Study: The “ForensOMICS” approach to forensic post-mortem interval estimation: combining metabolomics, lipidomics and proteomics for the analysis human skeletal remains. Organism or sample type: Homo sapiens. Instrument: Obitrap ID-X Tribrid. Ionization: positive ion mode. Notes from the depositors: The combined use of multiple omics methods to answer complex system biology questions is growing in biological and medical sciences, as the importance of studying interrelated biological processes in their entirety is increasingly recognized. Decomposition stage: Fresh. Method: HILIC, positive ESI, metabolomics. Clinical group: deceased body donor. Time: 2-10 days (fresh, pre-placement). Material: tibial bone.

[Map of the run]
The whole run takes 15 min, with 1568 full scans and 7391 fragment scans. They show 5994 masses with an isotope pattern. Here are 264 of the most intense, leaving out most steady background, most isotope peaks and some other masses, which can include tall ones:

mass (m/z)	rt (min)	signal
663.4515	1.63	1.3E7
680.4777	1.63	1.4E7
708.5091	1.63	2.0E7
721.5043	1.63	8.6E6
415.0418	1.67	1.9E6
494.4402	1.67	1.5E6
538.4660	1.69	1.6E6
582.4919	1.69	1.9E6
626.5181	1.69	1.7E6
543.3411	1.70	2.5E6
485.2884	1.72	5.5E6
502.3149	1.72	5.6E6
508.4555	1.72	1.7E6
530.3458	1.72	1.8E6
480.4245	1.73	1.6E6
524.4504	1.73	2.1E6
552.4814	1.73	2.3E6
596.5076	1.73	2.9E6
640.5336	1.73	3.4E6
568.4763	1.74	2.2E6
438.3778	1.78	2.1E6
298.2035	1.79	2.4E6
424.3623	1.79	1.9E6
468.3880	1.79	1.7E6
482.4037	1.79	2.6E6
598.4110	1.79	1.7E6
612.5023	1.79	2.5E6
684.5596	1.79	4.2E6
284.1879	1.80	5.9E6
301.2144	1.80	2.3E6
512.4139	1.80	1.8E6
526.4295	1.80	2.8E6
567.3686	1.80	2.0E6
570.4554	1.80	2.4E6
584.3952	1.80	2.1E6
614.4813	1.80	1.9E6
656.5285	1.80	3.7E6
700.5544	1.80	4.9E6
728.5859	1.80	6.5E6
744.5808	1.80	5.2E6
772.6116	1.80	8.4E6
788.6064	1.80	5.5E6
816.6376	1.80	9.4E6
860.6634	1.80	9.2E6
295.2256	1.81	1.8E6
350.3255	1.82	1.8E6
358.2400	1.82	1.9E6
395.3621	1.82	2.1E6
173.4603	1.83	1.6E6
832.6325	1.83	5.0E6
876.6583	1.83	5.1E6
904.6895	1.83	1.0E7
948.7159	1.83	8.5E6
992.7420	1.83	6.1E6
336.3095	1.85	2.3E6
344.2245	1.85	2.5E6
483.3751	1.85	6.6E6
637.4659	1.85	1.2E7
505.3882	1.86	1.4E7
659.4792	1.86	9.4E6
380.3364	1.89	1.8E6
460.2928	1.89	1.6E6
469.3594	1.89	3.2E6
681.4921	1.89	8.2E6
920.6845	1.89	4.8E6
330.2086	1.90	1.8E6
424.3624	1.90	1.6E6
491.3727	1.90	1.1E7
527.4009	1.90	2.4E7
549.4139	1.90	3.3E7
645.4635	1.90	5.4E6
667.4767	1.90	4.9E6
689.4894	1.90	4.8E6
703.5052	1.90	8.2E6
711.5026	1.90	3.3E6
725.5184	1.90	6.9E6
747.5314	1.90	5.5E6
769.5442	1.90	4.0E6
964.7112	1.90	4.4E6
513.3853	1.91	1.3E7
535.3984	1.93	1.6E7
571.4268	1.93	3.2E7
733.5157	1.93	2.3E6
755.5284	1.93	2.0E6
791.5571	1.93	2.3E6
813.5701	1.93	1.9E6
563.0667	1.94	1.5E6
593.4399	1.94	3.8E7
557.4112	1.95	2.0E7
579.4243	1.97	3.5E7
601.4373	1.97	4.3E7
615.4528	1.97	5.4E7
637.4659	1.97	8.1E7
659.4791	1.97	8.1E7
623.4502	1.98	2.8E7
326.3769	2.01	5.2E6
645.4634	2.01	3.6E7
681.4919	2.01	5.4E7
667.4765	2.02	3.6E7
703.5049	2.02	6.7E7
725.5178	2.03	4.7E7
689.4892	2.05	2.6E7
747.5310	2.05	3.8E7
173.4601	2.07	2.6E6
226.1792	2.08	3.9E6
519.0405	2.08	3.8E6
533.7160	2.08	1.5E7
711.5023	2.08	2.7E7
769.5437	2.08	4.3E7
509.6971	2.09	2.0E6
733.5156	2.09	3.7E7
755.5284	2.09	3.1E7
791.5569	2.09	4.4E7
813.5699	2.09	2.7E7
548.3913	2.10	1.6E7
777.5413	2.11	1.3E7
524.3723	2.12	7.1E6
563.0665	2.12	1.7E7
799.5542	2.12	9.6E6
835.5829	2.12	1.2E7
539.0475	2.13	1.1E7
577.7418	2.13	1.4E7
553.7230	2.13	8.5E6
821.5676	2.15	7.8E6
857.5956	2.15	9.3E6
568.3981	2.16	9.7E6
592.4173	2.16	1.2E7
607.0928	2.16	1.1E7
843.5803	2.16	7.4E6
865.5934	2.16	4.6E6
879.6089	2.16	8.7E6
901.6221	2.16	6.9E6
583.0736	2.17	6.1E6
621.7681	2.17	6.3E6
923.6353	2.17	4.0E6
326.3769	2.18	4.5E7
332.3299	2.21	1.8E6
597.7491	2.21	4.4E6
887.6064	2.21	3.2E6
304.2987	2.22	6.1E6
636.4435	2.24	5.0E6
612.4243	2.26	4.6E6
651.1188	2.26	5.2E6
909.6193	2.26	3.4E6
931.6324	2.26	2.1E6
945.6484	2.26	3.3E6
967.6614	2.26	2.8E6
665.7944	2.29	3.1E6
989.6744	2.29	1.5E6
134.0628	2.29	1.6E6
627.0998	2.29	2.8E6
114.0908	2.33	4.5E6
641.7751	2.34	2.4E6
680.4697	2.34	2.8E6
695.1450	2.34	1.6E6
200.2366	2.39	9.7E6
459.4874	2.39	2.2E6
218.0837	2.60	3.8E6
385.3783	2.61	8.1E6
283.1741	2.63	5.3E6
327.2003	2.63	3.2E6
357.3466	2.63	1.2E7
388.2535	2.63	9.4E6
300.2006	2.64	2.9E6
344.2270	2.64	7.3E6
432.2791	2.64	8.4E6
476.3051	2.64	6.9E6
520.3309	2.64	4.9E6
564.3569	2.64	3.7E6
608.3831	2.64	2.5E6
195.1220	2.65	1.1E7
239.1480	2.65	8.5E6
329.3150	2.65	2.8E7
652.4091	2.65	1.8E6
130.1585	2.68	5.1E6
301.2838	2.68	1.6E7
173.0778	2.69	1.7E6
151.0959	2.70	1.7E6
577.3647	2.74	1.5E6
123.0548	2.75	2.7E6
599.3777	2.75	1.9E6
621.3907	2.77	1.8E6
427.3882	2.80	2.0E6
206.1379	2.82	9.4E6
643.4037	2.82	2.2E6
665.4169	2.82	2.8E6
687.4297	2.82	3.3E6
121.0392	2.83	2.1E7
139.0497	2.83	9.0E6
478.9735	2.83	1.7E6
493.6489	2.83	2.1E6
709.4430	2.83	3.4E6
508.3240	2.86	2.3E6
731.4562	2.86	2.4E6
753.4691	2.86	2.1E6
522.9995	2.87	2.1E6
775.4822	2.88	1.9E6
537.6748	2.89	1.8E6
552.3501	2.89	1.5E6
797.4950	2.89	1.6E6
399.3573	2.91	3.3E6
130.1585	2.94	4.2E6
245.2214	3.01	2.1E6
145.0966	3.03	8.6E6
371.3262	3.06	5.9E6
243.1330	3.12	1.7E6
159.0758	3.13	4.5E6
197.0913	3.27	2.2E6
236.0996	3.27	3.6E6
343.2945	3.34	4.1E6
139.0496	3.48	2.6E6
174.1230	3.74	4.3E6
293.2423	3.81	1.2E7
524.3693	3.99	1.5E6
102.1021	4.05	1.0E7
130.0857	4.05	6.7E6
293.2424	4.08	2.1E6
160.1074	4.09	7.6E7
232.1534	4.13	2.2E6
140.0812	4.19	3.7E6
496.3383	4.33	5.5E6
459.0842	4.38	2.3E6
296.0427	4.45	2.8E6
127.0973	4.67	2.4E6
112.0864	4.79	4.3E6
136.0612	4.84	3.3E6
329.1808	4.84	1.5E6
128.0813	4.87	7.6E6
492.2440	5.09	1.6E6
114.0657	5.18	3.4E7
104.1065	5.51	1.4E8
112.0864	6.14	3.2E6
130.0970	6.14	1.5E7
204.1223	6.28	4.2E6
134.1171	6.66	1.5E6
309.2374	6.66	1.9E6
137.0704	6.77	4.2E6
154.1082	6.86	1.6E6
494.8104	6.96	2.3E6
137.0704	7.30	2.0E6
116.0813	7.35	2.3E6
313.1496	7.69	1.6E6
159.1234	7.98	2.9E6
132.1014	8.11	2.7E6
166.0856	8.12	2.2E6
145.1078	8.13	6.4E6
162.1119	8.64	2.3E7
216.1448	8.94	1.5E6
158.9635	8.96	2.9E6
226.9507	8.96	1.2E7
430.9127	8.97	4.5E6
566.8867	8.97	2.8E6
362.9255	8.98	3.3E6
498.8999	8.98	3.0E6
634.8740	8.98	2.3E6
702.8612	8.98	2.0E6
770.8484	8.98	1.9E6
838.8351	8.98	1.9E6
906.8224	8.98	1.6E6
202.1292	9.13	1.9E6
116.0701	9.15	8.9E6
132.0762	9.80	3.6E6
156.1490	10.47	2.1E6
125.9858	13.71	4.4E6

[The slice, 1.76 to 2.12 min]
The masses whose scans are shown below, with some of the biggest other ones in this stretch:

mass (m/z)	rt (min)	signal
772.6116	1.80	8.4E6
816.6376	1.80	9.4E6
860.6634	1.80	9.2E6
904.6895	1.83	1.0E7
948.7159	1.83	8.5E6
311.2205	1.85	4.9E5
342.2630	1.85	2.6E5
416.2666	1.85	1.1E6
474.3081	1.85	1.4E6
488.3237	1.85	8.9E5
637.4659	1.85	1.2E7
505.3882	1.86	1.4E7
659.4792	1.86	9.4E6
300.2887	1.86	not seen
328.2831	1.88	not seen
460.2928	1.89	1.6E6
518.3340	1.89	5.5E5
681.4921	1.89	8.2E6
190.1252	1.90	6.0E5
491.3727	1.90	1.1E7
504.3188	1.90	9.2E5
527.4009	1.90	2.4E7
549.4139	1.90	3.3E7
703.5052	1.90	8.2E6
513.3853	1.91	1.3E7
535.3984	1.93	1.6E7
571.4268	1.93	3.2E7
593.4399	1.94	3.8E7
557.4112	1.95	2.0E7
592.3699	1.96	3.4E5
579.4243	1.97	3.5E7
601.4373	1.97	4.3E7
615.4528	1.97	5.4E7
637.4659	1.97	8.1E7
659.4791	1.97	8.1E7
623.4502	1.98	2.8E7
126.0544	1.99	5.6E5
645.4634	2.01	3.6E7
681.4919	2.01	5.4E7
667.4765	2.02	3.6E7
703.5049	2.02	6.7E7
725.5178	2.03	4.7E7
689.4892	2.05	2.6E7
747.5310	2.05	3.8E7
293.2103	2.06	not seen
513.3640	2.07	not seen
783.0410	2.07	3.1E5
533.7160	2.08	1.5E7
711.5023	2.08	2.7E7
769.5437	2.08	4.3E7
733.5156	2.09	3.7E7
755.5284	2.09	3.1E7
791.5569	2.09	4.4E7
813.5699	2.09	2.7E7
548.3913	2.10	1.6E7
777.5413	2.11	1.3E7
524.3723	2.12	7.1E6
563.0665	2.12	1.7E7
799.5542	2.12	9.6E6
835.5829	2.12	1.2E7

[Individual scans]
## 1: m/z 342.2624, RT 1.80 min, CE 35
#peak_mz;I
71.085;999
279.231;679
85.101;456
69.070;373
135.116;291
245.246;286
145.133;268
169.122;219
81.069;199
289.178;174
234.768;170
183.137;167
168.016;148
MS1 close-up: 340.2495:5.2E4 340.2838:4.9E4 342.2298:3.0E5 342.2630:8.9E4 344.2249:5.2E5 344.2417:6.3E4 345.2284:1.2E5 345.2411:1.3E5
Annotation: Tentative composition C19H36NO4+. Confidence 0.70. The spectrum may be mixed.
Peak formulas, by exact mass:
279.231 C18H31O2+ loss of CH5NO2
245.246 C15H33O2+ loss of C4H3NO2
183.137 C11H19O2+
169.122 C10H17O2+
135.116 C10H15+
85.101 C6H13+
81.069 C6H9+
71.085 C5H11+
69.070 C5H9+

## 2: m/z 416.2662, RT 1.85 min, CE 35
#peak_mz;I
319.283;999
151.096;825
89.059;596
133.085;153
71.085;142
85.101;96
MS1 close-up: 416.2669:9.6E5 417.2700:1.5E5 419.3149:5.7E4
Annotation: Tentatively 2-[2-(2-dodecoxyethoxy)ethoxy]ethyl hydrogen sulfate, CCCCCCCCCCCCOCCOCCOCCOS(=O)(=O)O or a related isomer (C18H38O7S, [M+NH4]+). Confidence 0.69. Likely class: Organic sulfuric acids and derivatives.
Peak formulas, by exact mass:
319.283 C18H39O4+ loss of H3NO3S
151.096 C6H15O4+
133.085 C6H13O3+
89.059 C4H9O2+
85.101 C6H13+
71.085 C5H11+

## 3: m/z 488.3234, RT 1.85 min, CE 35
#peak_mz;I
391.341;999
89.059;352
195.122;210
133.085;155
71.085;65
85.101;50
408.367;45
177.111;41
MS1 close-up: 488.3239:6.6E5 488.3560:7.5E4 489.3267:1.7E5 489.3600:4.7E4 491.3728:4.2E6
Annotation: The ion is C22H50NO8S+.

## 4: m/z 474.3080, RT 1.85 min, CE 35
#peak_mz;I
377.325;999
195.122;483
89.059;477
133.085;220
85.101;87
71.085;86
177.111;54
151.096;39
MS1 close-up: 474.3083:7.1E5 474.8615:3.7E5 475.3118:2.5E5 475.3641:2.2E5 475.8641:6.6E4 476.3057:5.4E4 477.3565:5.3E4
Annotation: Tentatively CCCCCCCCCCCCCOCCOCCOCCOCCOS(=O)(=O)O or a related isomer (C21H44O8S, [M+NH4]+). Confidence 0.63. Likely class: Organic sulfuric acids and derivatives.
Peak formulas, by exact mass:
377.325 C21H45O5+ loss of H3NO3S
195.122 C8H19O5+
177.111 C8H17O4+
133.085 C6H13O3+
89.059 C4H9O2+
85.101 C6H13+
71.085 C5H11+

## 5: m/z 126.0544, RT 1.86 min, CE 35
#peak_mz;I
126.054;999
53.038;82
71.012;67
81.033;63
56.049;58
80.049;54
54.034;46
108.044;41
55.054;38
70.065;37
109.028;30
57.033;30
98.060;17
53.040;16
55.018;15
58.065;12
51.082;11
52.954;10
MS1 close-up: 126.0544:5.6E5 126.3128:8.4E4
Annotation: C6H8NO2+; most likely C6H7NO2 as [M+H]+. No structure assigned. Confidence 0.99.
Structure candidates for C6H7NO2 [M+H]+, most likely first:
2-methyl-4H-1,4-oxazepin-5-one, CC1=CNC(=O)C=CO1, p=0.06
Cc1occc(=O)c1N (in silico), p=0.04
Cc1c(N)occc1=O (in silico), p=0.03
other, p=0.87
Peak formulas, by exact mass:
126.054 C6H8NO2+ precursor
109.028 C6H5O2+ loss of NH3
108.044 C6H6NO+ loss of H2O
98.060 C5H8NO+ loss of CO
81.033 C5H5O+ loss of CH3NO
80.049 C5H6N+ loss of CH2O2
71.012 C3H3O2+ loss of C3H5N
70.065 C4H8N+ loss of C2O2
57.033 C3H5O+ loss of C3H3NO
56.049 C3H6N+ loss of C3H2O2
55.054 C4H7+ loss of C2HNO2
55.018 C3H3O+ loss of C3H5NO
54.034 C3H4N+ loss of C3H4O2
53.038 C4H5+ loss of C2H3NO2

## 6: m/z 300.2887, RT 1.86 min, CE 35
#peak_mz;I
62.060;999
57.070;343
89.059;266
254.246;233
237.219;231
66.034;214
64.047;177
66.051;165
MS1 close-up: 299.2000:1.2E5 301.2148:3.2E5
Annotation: Fragments are those of a N-acylethanolamine. Mass fits NAE 16:0, C18H37NO2, as [M+H]+.
Peak formulas, by exact mass:
254.246 C16H32NO+ loss of C2H6O
66.034 C4H4N+
62.060 C2H8NO+
57.070 C4H9+

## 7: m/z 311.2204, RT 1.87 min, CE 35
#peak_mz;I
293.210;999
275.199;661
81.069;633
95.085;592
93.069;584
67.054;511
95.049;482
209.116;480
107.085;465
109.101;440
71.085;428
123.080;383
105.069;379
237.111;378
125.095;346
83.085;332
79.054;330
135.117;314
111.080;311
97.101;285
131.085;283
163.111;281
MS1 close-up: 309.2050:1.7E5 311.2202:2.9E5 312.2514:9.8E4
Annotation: The ion is C18H31O4+. Confidence 1.00.
Peak formulas, by exact mass:
293.210 C18H29O3+ loss of H2O
275.199 C18H27O2+ loss of 2 H2O
209.116 C12H17O3+
163.111 C11H15O+
135.117 C10H15+
131.085 C10H11+
125.095 C8H13O+
123.080 C8H11O+
111.080 C7H11O+
109.101 C8H13+
107.085 C8H11+
105.069 C8H9+
97.101 C7H13+
95.085 C7H11+
95.049 C6H7O+
93.069 C7H9+
83.085 C6H11+
81.069 C6H9+
79.054 C6H7+
71.085 C5H11+
67.054 C5H7+

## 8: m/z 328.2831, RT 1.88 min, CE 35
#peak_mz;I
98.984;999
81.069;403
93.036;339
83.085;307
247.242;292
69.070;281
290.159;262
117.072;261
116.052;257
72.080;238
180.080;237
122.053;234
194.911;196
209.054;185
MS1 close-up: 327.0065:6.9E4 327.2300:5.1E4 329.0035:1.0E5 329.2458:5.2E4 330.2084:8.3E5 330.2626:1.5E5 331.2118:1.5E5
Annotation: Tentative composition C19H38NO3+. Some main peaks are unassigned, so the spectrum may be mixed.

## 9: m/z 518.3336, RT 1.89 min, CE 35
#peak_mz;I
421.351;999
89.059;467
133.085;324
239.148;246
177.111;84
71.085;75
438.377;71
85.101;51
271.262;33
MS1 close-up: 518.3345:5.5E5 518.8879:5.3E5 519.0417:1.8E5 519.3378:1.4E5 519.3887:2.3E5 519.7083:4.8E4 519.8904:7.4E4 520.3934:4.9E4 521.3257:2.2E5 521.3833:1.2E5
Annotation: Tentatively CCCCCCCCCCCCCOCCOCCOCCOCCOCCOS(=O)(=O)O or a related isomer (C23H48O9S, [M+NH4]+). Confidence 0.70. Likely class: Organic sulfuric acids and derivatives.
Peak formulas, by exact mass:
421.351 C23H49O6+ loss of H3NO3S
239.148 C10H23O6+
177.111 C8H17O4+
133.085 C6H13O3+
89.059 C4H9O2+
85.101 C6H13+
71.085 C5H11+

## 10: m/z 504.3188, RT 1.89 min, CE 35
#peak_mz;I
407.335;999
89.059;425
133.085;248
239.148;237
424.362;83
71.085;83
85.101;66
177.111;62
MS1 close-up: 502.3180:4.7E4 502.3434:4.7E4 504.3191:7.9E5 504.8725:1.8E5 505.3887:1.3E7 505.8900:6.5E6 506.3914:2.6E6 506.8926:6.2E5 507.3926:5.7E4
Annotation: [M+NH4]+ of C22H46O9S; probably C12-alkyl-5-ethoxy-sulfate, CCCCCCCCCCCCOCCOCCOCCOCCOCCOS(=O)(=O)O or a near isomer. Confidence 0.74. Likely class: Organic sulfuric acids and derivatives.
Peak formulas, by exact mass:
407.335 C22H47O6+ loss of H3NO3S
239.148 C10H23O6+
177.111 C8H17O4+
133.085 C6H13O3+
89.059 C4H9O2+
85.101 C6H13+
71.085 C5H11+

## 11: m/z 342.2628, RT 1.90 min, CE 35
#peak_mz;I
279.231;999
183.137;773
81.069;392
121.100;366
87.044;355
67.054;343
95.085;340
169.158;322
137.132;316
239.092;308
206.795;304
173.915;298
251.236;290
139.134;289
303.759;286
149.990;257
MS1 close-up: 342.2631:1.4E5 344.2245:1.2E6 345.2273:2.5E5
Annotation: Tentative composition C19H36NO4+. Confidence 0.80.
Peak formulas, by exact mass:
279.231 C18H31O2+ loss of CH5NO2
251.236 C17H31O+ loss of C2H5NO3
183.137 C11H19O2+
169.158 C11H21O+
137.132 C10H17+
121.100 C9H13+
95.085 C7H11+
87.044 C4H7O2+
81.069 C6H9+
67.054 C5H7+

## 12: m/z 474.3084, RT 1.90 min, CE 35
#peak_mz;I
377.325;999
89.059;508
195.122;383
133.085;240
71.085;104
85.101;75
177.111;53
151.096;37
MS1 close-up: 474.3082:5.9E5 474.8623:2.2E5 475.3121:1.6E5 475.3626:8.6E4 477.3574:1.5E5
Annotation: The ion is C21H48NO8S+. Confidence 0.98. Likely class: Organic sulfuric acids and derivatives.
Peak formulas, by exact mass:
195.122 C8H19O5+
177.111 C8H17O4+
133.085 C6H13O3+
89.059 C4H9O2+
85.101 C6H13+
71.085 C5H11+

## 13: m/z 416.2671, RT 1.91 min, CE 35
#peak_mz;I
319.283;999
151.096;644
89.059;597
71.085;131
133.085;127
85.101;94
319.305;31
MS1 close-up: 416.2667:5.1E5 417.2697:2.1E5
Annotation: Tentatively 2-[2-(2-dodecoxyethoxy)ethoxy]ethyl hydrogen sulfate, CCCCCCCCCCCCOCCOCCOCCOS(=O)(=O)O or a related isomer (C18H38O7S, [M+NH4]+). Confidence 0.69. Likely class: Organic sulfuric acids and derivatives.
Peak formulas, by exact mass:
319.283 C18H39O4+ loss of H3NO3S
151.096 C6H15O4+
133.085 C6H13O3+
89.059 C4H9O2+
85.101 C6H13+
71.085 C5H11+

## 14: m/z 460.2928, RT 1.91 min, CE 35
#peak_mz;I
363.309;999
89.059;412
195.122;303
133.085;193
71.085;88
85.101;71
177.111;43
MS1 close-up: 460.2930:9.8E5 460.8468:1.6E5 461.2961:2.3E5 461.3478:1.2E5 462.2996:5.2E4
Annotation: [M+NH4]+ of C20H42O8S; probably CCCCCCCCCCCCOCCOCCOCCOCCOS(=O)(=O)O or a near isomer. Confidence 0.75. Likely class: Organic sulfuric acids and derivatives.
Peak formulas, by exact mass:
363.309 C20H43O5+ loss of H3NO3S
195.122 C8H19O5+
177.111 C8H17O4+
133.085 C6H13O3+
89.059 C4H9O2+
85.101 C6H13+
71.085 C5H11+

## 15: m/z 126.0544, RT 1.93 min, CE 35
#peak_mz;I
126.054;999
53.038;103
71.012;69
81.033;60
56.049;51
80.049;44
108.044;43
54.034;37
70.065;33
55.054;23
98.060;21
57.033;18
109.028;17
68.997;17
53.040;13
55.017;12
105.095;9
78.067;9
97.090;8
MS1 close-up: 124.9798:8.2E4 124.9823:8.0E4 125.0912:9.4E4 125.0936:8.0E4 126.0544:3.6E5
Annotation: C6H8NO2+; most likely C6H7NO2 as [M+H]+. No structure assigned. Confidence 0.99.
Structure candidates for C6H7NO2 [M+H]+, most likely first:
2-methyl-4H-1,4-oxazepin-5-one, CC1=CNC(=O)C=CO1, p=0.06
Cc1occc(=O)c1N (in silico), p=0.04
Cc1c(N)occc1=O (in silico), p=0.03
other, p=0.87
Peak formulas, by exact mass:
126.054 C6H8NO2+ precursor
109.028 C6H5O2+ loss of NH3
108.044 C6H6NO+ loss of H2O
98.060 C5H8NO+ loss of CO
81.033 C5H5O+ loss of CH3NO
80.049 C5H6N+ loss of CH2O2
71.012 C3H3O2+ loss of C3H5N
70.065 C4H8N+ loss of C2O2
68.997 C3HO2+ loss of C3H7N
57.033 C3H5O+ loss of C3H3NO
56.049 C3H6N+ loss of C3H2O2
55.054 C4H7+ loss of C2HNO2
55.017 C3H3O+ loss of C3H5NO
54.034 C3H4N+ loss of C3H4O2
53.038 C4H5+ loss of C2H3NO2

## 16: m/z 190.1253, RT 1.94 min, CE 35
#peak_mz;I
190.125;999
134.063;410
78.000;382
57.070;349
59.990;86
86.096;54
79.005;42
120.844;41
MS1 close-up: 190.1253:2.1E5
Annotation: C9H20NOS+; most likely C9H19NOS as [M+H]+. No structure assigned. Confidence 0.85.
Peak formulas, by exact mass:
190.125 C9H20NOS+ precursor
134.063 C5H12NOS+ loss of C4H8
86.096 C5H12N+
78.000 CH4NOS+
59.990 CH2NS+
57.070 C4H9+

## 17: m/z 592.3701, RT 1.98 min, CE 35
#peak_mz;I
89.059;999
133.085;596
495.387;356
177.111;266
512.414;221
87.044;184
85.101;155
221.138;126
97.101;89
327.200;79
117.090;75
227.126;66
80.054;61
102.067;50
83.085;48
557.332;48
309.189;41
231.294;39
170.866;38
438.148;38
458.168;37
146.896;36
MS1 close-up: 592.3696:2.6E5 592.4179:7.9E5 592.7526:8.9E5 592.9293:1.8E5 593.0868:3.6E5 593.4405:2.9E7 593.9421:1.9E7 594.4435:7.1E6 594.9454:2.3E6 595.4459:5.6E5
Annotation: Tentatively CCCCCCCCCCCCOCCOCCOCCOCCOCCOCCOCCOS(=O)(=O)O or a related isomer (C26H54O11S, [M+NH4]+). Confidence 0.55. Likely class: Organic sulfuric acids and derivatives. The spectrum may be mixed.
Peak formulas, by exact mass:
557.332 C26H53O10S+ loss of H2O + NH3
495.387 C26H55O8+ loss of H3NO3S
327.200 C14H31O8+
309.189 C14H29O7+
227.126 C12H19O4+
221.138 C10H21O5+
177.111 C8H17O4+
133.085 C6H13O3+
117.090 C6H13O2+
97.101 C7H13+
89.059 C4H9O2+
87.044 C4H7O2+
85.101 C6H13+
83.085 C6H11+

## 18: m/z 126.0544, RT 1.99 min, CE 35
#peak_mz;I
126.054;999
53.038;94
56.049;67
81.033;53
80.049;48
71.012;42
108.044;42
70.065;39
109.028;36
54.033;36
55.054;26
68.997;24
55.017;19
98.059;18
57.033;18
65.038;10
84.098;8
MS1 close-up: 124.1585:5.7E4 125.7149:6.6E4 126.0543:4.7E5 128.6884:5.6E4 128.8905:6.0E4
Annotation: C6H8NO2+; most likely C6H7NO2 as [M+H]+. No structure assigned. Confidence 0.99.
Structure candidates for C6H7NO2 [M+H]+, most likely first:
2-methyl-4H-1,4-oxazepin-5-one, CC1=CNC(=O)C=CO1, p=0.06
Cc1occc(=O)c1N (in silico), p=0.04
Cc1c(N)occc1=O (in silico), p=0.03
other, p=0.87
Peak formulas, by exact mass:
126.054 C6H8NO2+ precursor
109.028 C6H5O2+ loss of NH3
108.044 C6H6NO+ loss of H2O
98.059 C5H8NO+ loss of CO
81.033 C5H5O+ loss of CH3NO
80.049 C5H6N+ loss of CH2O2
71.012 C3H3O2+ loss of C3H5N
70.065 C4H8N+ loss of C2O2
68.997 C3HO2+ loss of C3H7N
65.038 C5H5+ loss of CH3NO2
57.033 C3H5O+ loss of C3H3NO
56.049 C3H6N+ loss of C3H2O2
55.054 C4H7+ loss of C2HNO2
55.017 C3H3O+ loss of C3H5NO
54.033 C3H4N+ loss of C3H4O2
53.038 C4H5+ loss of C2H3NO2

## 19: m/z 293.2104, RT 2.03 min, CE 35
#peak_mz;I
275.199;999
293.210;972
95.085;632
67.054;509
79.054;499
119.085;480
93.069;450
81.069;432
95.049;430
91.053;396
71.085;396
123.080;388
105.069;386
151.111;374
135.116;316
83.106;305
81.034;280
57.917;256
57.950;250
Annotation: The ion is C18H29O3+. Confidence 1.00.
Peak formulas, by exact mass:
293.210 C18H29O3+ precursor
275.199 C18H27O2+ loss of H2O
151.111 C10H15O+
135.116 C10H15+
123.080 C8H11O+
119.085 C9H11+
105.069 C8H9+
95.085 C7H11+
95.049 C6H7O+
93.069 C7H9+
91.053 C7H7+
81.069 C6H9+
81.034 C5H5O+
79.054 C6H7+
71.085 C5H11+
67.054 C5H7+

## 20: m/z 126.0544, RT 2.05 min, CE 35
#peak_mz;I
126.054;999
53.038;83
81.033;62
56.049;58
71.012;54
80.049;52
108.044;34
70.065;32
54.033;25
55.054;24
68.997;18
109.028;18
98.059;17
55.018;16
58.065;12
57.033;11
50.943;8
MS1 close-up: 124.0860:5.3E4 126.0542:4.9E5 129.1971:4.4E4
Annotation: C6H8NO2+; most likely C6H7NO2 as [M+H]+. No structure assigned. Confidence 0.99.
Structure candidates for C6H7NO2 [M+H]+, most likely first:
2-methyl-4H-1,4-oxazepin-5-one, CC1=CNC(=O)C=CO1, p=0.06
Cc1occc(=O)c1N (in silico), p=0.04
Cc1c(N)occc1=O (in silico), p=0.03
other, p=0.87
Peak formulas, by exact mass:
126.054 C6H8NO2+ precursor
109.028 C6H5O2+ loss of NH3
108.044 C6H6NO+ loss of H2O
98.059 C5H8NO+ loss of CO
81.033 C5H5O+ loss of CH3NO
80.049 C5H6N+ loss of CH2O2
71.012 C3H3O2+ loss of C3H5N
70.065 C4H8N+ loss of C2O2
68.997 C3HO2+ loss of C3H7N
57.033 C3H5O+ loss of C3H3NO
56.049 C3H6N+ loss of C3H2O2
55.054 C4H7+ loss of C2HNO2
55.018 C3H3O+ loss of C3H5NO
54.033 C3H4N+ loss of C3H4O2
53.038 C4H5+ loss of C2H3NO2

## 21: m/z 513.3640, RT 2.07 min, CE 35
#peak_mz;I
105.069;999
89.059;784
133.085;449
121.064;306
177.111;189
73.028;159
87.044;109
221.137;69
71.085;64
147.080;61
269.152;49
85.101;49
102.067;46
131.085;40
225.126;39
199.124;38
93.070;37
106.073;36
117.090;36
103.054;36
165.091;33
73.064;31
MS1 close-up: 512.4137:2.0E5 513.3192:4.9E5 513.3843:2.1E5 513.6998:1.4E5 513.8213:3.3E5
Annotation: Candidate ion formulas, none certain: C24H54N2O7P+, score 0.39. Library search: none.

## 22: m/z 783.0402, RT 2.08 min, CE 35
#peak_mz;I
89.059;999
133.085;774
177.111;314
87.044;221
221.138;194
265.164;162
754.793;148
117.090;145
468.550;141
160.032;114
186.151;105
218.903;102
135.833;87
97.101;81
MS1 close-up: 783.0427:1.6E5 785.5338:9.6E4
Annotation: No formula scored well. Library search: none.

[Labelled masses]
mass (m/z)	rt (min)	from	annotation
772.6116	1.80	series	likely an ethoxylated polymer, in a series with steps of C2H4O
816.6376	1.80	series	likely an ethoxylated polymer, in a series with steps of C2H4O
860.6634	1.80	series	likely an ethoxylated polymer, in a series with steps of C2H4O
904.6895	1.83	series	likely an ethoxylated polymer, in a series with steps of C2H4O
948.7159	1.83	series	likely an ethoxylated polymer, in a series with steps of C2H4O
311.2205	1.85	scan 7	C18H31O4+
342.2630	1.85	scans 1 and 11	tentatively C19H36NO4+ (the spectrum may be mixed)
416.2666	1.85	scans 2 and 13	tentatively 2-[2-(2-dodecoxyethoxy)ethoxy]ethyl hydrogen sulfate or an isomer, C18H38O7S [M+NH4]+, usually a lab contaminant
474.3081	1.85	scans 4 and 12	tentatively CCCCCCCCCCCCCOCCOCCOCCOCCOS(=O)(=O)O or an isomer, C21H44O8S [M+NH4]+, usually a lab contaminant
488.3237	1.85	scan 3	probably C22H50NO8S+, in a PEG-type series, so probably a contaminant
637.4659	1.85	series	likely an ethoxylated polymer, in a series with steps of C2H4O
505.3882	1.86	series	likely an ethoxylated polymer, in a series with steps of C2H4O
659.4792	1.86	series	likely an ethoxylated polymer, in a series with steps of C2H4O
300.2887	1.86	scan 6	NAE 16:0, C18H37NO2 [M+H]+ (not in the survey scan, so doubtful)
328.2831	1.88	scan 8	tentatively C19H38NO3+ (the spectrum may be mixed) (not in the survey scan, so doubtful)
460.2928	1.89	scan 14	likely CCCCCCCCCCCCOCCOCCOCCOCCOS(=O)(=O)O or an isomer, C20H42O8S [M+NH4]+, usually a lab contaminant
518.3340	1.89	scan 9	tentatively CCCCCCCCCCCCCOCCOCCOCCOCCOCCOS(=O)(=O)O or an isomer, C23H48O9S [M+NH4]+, usually a lab contaminant
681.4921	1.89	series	likely an ethoxylated polymer, in a series with steps of C2H4O
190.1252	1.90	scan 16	probably C9H19NOS [M+H]+
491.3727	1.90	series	likely an ethoxylated polymer, in a series with steps of C2H4O
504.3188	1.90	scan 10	likely C12-alkyl-5-ethoxy-sulfate or an isomer, C22H46O9S [M+NH4]+, usually a lab contaminant
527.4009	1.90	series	likely an ethoxylated polymer, in a series with steps of C2H4O
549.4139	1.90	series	likely an ethoxylated polymer, in a series with steps of C2H4O
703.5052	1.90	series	likely an ethoxylated polymer, in a series with steps of C2H4O
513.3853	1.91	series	likely an ethoxylated polymer, in a series with steps of C2H4O
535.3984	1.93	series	likely an ethoxylated polymer, in a series with steps of C2H4O
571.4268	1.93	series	likely an ethoxylated polymer, in a series with steps of C2H4O
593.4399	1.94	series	likely an ethoxylated polymer, in a series with steps of C2H4O
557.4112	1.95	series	likely an ethoxylated polymer, in a series with steps of C2H4O
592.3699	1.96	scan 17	tentatively CCCCCCCCCCCCOCCOCCOCCOCCOCCOCCOCCOS(=O)(=O)O or an isomer, C26H54O11S [M+NH4]+ (the spectrum may be mixed), usually a lab contaminant
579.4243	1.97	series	likely an ethoxylated polymer, in a series with steps of C2H4O
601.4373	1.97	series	likely an ethoxylated polymer, in a series with steps of C2H4O
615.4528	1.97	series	likely an ethoxylated polymer, in a series with steps of C2H4O
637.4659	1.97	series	likely an ethoxylated polymer, in a series with steps of C2H4O
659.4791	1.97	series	likely an ethoxylated polymer, in a series with steps of C2H4O
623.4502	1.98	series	likely an ethoxylated polymer, in a series with steps of C2H4O
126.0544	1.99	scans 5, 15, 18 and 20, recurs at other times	probably C6H7NO2 [M+H]+ (perhaps background, or a peak's tail)
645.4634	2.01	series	likely an ethoxylated polymer, in a series with steps of C2H4O
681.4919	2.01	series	likely an ethoxylated polymer, in a series with steps of C2H4O
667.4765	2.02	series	likely an ethoxylated polymer, in a series with steps of C2H4O
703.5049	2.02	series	likely an ethoxylated polymer, in a series with steps of C2H4O
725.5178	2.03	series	likely an ethoxylated polymer, in a series with steps of C2H4O
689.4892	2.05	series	likely an ethoxylated polymer, in a series with steps of C2H4O
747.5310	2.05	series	likely an ethoxylated polymer, in a series with steps of C2H4O
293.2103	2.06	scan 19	C18H29O3+ (not in the survey scan, so doubtful)
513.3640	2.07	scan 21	not assigned
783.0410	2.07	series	likely an ethoxylated polymer, in a series with steps of C2H4O
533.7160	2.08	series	likely an ethoxylated polymer, in a series with steps of C2H4O
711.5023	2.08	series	likely an ethoxylated polymer, in a series with steps of C2H4O
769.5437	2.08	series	likely an ethoxylated polymer, in a series with steps of C2H4O
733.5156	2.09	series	likely an ethoxylated polymer, in a series with steps of C2H4O
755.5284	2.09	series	likely an ethoxylated polymer, in a series with steps of C2H4O
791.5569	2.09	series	likely an ethoxylated polymer, in a series with steps of C2H4O
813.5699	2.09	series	likely an ethoxylated polymer, in a series with steps of C2H4O
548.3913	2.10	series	likely an ethoxylated polymer, in a series with steps of C2H4O
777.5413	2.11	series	likely an ethoxylated polymer, in a series with steps of C2H4O
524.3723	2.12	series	likely an ethoxylated polymer, in a series with steps of C2H4O
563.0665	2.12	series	likely an ethoxylated polymer, in a series with steps of C2H4O
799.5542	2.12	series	likely an ethoxylated polymer, in a series with steps of C2H4O
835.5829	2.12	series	likely an ethoxylated polymer, in a series with steps of C2H4O